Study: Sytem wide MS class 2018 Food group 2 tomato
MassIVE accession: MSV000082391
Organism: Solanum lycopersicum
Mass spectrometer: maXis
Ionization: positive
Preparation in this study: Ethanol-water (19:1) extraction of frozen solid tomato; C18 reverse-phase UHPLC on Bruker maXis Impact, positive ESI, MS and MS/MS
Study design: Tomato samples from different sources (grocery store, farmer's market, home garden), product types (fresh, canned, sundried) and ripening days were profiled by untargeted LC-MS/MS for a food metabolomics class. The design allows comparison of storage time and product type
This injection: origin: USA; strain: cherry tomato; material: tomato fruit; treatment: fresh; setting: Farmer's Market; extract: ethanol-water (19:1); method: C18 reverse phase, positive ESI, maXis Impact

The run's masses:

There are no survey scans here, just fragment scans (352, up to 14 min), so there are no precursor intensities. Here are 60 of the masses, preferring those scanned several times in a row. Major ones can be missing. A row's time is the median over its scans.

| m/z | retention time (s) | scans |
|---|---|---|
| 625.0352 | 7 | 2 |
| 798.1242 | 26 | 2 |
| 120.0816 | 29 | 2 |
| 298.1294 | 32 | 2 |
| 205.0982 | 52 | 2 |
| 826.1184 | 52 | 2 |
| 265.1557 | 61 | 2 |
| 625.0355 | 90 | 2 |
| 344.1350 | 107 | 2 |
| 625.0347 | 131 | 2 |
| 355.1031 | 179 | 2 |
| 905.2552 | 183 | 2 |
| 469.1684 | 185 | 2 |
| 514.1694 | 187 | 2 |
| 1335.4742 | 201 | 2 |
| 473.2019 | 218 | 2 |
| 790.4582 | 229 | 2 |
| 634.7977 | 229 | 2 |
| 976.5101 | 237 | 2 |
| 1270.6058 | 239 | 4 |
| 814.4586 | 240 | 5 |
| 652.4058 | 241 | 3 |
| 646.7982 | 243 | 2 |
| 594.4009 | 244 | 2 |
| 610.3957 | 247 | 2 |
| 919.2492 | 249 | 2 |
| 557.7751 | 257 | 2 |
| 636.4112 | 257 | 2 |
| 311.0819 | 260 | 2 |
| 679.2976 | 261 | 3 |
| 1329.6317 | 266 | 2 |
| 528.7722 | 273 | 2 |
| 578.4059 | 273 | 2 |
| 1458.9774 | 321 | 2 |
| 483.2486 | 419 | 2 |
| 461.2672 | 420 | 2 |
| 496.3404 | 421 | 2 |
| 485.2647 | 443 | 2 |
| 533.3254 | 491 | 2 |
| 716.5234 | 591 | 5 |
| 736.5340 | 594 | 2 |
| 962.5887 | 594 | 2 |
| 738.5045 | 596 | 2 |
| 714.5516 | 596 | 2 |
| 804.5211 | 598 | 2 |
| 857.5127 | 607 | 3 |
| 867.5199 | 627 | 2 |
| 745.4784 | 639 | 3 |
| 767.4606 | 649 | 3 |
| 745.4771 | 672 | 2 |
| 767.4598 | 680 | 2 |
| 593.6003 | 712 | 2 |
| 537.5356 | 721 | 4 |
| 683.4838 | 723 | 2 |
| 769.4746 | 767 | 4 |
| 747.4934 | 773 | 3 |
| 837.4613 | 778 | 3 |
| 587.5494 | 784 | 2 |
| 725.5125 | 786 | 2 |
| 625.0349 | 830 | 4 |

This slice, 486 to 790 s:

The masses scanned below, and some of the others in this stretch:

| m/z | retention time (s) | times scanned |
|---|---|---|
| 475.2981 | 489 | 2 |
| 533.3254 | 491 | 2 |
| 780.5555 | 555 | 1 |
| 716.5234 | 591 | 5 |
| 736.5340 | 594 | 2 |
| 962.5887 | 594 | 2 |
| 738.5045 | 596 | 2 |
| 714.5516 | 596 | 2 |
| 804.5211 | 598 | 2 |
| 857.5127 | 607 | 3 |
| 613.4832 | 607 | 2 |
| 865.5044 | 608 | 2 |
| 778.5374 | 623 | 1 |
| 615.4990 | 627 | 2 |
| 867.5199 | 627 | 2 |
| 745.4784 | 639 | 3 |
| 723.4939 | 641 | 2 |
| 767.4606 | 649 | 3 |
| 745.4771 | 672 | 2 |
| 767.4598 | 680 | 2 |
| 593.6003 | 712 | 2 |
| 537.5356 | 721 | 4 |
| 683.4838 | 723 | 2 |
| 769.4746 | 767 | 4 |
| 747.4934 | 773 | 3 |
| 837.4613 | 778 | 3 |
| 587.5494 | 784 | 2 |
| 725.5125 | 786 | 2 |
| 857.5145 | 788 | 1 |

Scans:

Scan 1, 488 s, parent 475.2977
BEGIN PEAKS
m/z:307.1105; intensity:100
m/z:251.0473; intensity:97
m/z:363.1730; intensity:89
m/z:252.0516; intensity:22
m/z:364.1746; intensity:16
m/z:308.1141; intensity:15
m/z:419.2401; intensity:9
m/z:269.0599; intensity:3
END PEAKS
Likely formula C28H43O4P ([M+H]+, ion C28H44O4P+). Likely class: Organic phosphoric acids and derivatives.
Peak formulas, by exact mass: 363.1730 = C20H28O4P+; 307.1105 = C16H20O4P+; 251.0473 = C12H12O4P+

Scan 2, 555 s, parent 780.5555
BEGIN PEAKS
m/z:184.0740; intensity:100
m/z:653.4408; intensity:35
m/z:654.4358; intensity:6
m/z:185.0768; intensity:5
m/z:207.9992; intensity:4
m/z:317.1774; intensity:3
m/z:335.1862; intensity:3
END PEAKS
[M+H]+ of PC 36:5, C44H78NO8P (rule-based lipid annotation).
Peak formulas, by exact mass: 184.0740 = C5H15NO4P+

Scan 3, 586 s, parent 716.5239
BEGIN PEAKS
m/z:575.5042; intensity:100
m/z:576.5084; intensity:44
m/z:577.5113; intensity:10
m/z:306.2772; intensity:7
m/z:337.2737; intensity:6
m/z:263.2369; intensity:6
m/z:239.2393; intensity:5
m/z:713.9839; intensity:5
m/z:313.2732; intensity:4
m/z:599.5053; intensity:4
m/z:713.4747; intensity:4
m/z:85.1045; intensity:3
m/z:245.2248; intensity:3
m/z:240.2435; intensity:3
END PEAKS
Level 3: PE 34:2 | C39H74NO8P | [M+H]+.
Peak formulas, by exact mass: 239.2393 = C16H31O+

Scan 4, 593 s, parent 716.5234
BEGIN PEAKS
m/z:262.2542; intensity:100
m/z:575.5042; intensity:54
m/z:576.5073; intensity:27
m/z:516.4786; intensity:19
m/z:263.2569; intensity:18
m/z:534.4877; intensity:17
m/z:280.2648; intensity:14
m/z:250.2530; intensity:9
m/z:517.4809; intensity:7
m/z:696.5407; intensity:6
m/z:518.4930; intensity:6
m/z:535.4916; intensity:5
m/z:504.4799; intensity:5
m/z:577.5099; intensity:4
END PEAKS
Level 3: PE 34:2 | C39H74NO8P | [M+H]+.
Peak formulas, by exact mass: 504.4799 = C33H62NO2+; 280.2648 = C18H34NO+; 262.2542 = C18H32N+

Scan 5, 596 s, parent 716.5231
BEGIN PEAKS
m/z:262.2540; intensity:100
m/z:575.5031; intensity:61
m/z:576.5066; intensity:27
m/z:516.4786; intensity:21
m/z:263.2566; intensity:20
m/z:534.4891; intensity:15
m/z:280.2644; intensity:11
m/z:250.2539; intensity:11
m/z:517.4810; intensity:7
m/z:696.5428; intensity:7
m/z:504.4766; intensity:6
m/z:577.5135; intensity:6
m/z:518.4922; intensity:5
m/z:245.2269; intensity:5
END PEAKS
Lipid: PE 34:2 (C39H74NO8P, [M+H]+). Sum composition; the individual chains are not resolved.
Peak formulas, by exact mass: 534.4891 = C34H64NO3+; 280.2644 = C18H34NO+; 262.2540 = C18H32N+; 250.2539 = C17H32N+; 245.2269 = C18H29+

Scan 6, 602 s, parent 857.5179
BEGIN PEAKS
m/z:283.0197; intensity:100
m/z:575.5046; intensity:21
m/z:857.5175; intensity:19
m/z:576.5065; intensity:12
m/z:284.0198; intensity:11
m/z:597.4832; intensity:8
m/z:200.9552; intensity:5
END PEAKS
Likely formula C43H79O13P ([M+Na]+, ion C43H79NaO13P+). Likely class: Glycerophospholipids.
Peak formulas, by exact mass: 857.5175 = precursor; 283.0197 = C6H13NaO9P+

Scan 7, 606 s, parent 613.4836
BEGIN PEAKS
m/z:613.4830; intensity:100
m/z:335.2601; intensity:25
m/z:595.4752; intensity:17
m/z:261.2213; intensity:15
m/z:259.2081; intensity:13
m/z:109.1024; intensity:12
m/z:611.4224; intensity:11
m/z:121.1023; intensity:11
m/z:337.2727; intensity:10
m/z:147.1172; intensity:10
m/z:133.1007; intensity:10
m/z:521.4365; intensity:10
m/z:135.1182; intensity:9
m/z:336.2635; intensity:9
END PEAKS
Likely formula C39H64O5 ([M+H]+, ion C39H65O5+).
Peak formulas, by exact mass: 613.4830 = precursor; 595.4752 = C39H63O4+; 521.4365 = C36H57O2+; 335.2601 = C21H35O3+; 259.2081 = C18H27O+; 147.1172 = C11H15+; 135.1182 = C10H15+; 121.1023 = C9H13+; 109.1024 = C8H13+

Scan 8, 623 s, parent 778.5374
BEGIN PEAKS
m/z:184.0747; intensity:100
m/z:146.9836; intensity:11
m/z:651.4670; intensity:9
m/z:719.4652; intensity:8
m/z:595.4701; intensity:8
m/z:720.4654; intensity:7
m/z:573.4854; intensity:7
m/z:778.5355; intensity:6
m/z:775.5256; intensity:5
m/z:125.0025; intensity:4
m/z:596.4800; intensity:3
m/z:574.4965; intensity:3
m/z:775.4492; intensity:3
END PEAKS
[M+H]+ of PC 36:6, C44H76NO8P.
Peak formulas, by exact mass: 778.5355 = precursor; 720.4654 = C40H67NO8P+; 184.0747 = C5H15NO4P+

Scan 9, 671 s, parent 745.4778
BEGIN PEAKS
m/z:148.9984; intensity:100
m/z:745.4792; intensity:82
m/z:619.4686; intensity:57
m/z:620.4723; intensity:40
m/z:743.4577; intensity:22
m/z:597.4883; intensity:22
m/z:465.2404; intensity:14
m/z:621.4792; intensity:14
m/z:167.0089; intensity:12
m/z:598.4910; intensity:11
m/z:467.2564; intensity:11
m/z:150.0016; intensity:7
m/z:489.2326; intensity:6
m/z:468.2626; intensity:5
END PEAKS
Likely formula C41H71O8P ([M+Na]+, ion C41H71NaO8P+). Likely class: Glycerophospholipids.
Peak formulas, by exact mass: 745.4792 = precursor; 597.4883 = C37H66NaO4+; 465.2404 = C23H39NaO6P+; 167.0089 = C2H9NaO5P+; 148.9984 = C2H7NaO4P+

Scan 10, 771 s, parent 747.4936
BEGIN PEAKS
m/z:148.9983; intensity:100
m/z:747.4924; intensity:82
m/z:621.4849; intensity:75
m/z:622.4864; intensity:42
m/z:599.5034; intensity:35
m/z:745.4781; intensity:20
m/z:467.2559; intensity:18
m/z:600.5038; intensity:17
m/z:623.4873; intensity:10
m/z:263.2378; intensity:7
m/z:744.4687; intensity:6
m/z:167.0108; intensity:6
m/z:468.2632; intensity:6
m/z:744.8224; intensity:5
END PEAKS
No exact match. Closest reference: PG 36:4 ([M+Na]+ 793.4990), shifted by -46.0055 (-CH2O2). Likely C41H73O8P, observed as [M+Na]+. The link is tentative.
Peak formulas, by exact mass: 747.4924 = precursor; 599.5034 = C37H68NaO4+; 467.2559 = C23H41NaO6P+; 148.9983 = C2H7NaO4P+

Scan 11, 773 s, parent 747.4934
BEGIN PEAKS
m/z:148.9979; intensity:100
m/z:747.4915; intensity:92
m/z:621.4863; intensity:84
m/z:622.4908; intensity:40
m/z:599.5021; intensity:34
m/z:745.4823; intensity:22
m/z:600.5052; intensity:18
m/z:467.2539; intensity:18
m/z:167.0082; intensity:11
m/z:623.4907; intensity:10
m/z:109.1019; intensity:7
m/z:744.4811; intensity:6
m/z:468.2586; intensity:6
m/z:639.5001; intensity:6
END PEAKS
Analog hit: PG 36:4 | [M+Na]+ | delta -46.0055 | -CH2O2. Ion C41H73NaO8P+, neutral C41H73O8P. Treat the relationship as a lead only.
Peak formulas, by exact mass: 747.4915 = precursor; 599.5021 = C37H68NaO4+; 148.9979 = C2H7NaO4P+

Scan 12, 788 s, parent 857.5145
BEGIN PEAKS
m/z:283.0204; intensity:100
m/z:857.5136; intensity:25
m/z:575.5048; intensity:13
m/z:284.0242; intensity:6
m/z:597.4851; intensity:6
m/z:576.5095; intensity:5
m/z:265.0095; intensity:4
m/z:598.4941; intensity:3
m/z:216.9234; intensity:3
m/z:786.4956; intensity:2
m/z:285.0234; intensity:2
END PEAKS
Likely formula C43H79O13P ([M+Na]+, ion C43H79NaO13P+). Likely class: Glycerophospholipids.
Peak formulas, by exact mass: 857.5136 = precursor; 283.0204 = C6H13NaO9P+

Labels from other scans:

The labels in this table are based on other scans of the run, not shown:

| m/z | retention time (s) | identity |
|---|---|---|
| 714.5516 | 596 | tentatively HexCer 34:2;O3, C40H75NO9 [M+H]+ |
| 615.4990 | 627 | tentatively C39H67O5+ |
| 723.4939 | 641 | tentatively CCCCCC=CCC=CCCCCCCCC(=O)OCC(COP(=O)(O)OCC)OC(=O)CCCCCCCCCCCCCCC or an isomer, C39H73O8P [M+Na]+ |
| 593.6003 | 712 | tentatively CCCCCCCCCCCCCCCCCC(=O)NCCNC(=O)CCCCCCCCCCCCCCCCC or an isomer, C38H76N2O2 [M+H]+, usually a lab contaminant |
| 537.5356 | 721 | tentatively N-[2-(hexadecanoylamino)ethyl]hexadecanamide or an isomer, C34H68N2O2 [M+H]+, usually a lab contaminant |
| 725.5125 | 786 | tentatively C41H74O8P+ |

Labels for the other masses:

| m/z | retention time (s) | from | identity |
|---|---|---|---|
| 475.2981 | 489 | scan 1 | probably C28H43O4P [M+H]+ |
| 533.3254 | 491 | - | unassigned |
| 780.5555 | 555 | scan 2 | PC 36:5, C44H78NO8P [M+H]+ |
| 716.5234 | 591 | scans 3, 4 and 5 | PE 34:2, C39H74NO8P [M+H]+ |
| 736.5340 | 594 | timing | probably [M+Na]+ of the molecule that gives 714.5516 (tentatively HexCer 34:2;O3) |
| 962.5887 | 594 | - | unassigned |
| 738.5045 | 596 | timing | probably [M+Na]+ of the molecule that gives 716.5234 (PE 34:2) |
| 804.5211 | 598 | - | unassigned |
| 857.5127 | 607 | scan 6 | probably C43H79O13P [M+Na]+ |
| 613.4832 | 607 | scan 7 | probably C39H64O5 [M+H]+ |
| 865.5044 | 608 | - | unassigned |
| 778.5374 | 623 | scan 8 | PC 36:6, C44H76NO8P [M+H]+ |
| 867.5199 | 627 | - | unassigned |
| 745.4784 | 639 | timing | probably [M+2Na-H]+ of the molecule that gives 723.4939 (C39H73O8P) |
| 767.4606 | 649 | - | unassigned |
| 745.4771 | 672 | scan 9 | probably C41H71O8P [M+Na]+ |
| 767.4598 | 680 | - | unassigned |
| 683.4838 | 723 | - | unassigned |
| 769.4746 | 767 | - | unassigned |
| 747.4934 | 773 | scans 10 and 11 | probably C41H73O8P [M+Na]+ |
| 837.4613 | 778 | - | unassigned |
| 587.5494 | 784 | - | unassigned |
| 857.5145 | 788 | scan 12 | probably C43H79O13P [M+Na]+ |

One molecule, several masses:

- At 591 s, 2 masses probably come from one molecule, PE 34:2 (C39H74NO8P): 716.5234 [M+H]+ and 738.5045 [M+Na]+.
- At 596 s, 2 masses probably come from one molecule, tentatively HexCer 34:2;O3 (C40H75NO9): 714.5516 [M+H]+ and 736.5340 [M+Na]+.
- At 641 s, 2 masses probably come from one molecule, tentatively CCCCCC=CCC=CCCCCCCCC(=O)OCC(COP(=O)(O)OCC)OC(=O)CCCCCCCCCCCCCCC or an isomer (C39H73O8P): 723.4939 [M+Na]+ and 745.4784 [M+2Na-H]+.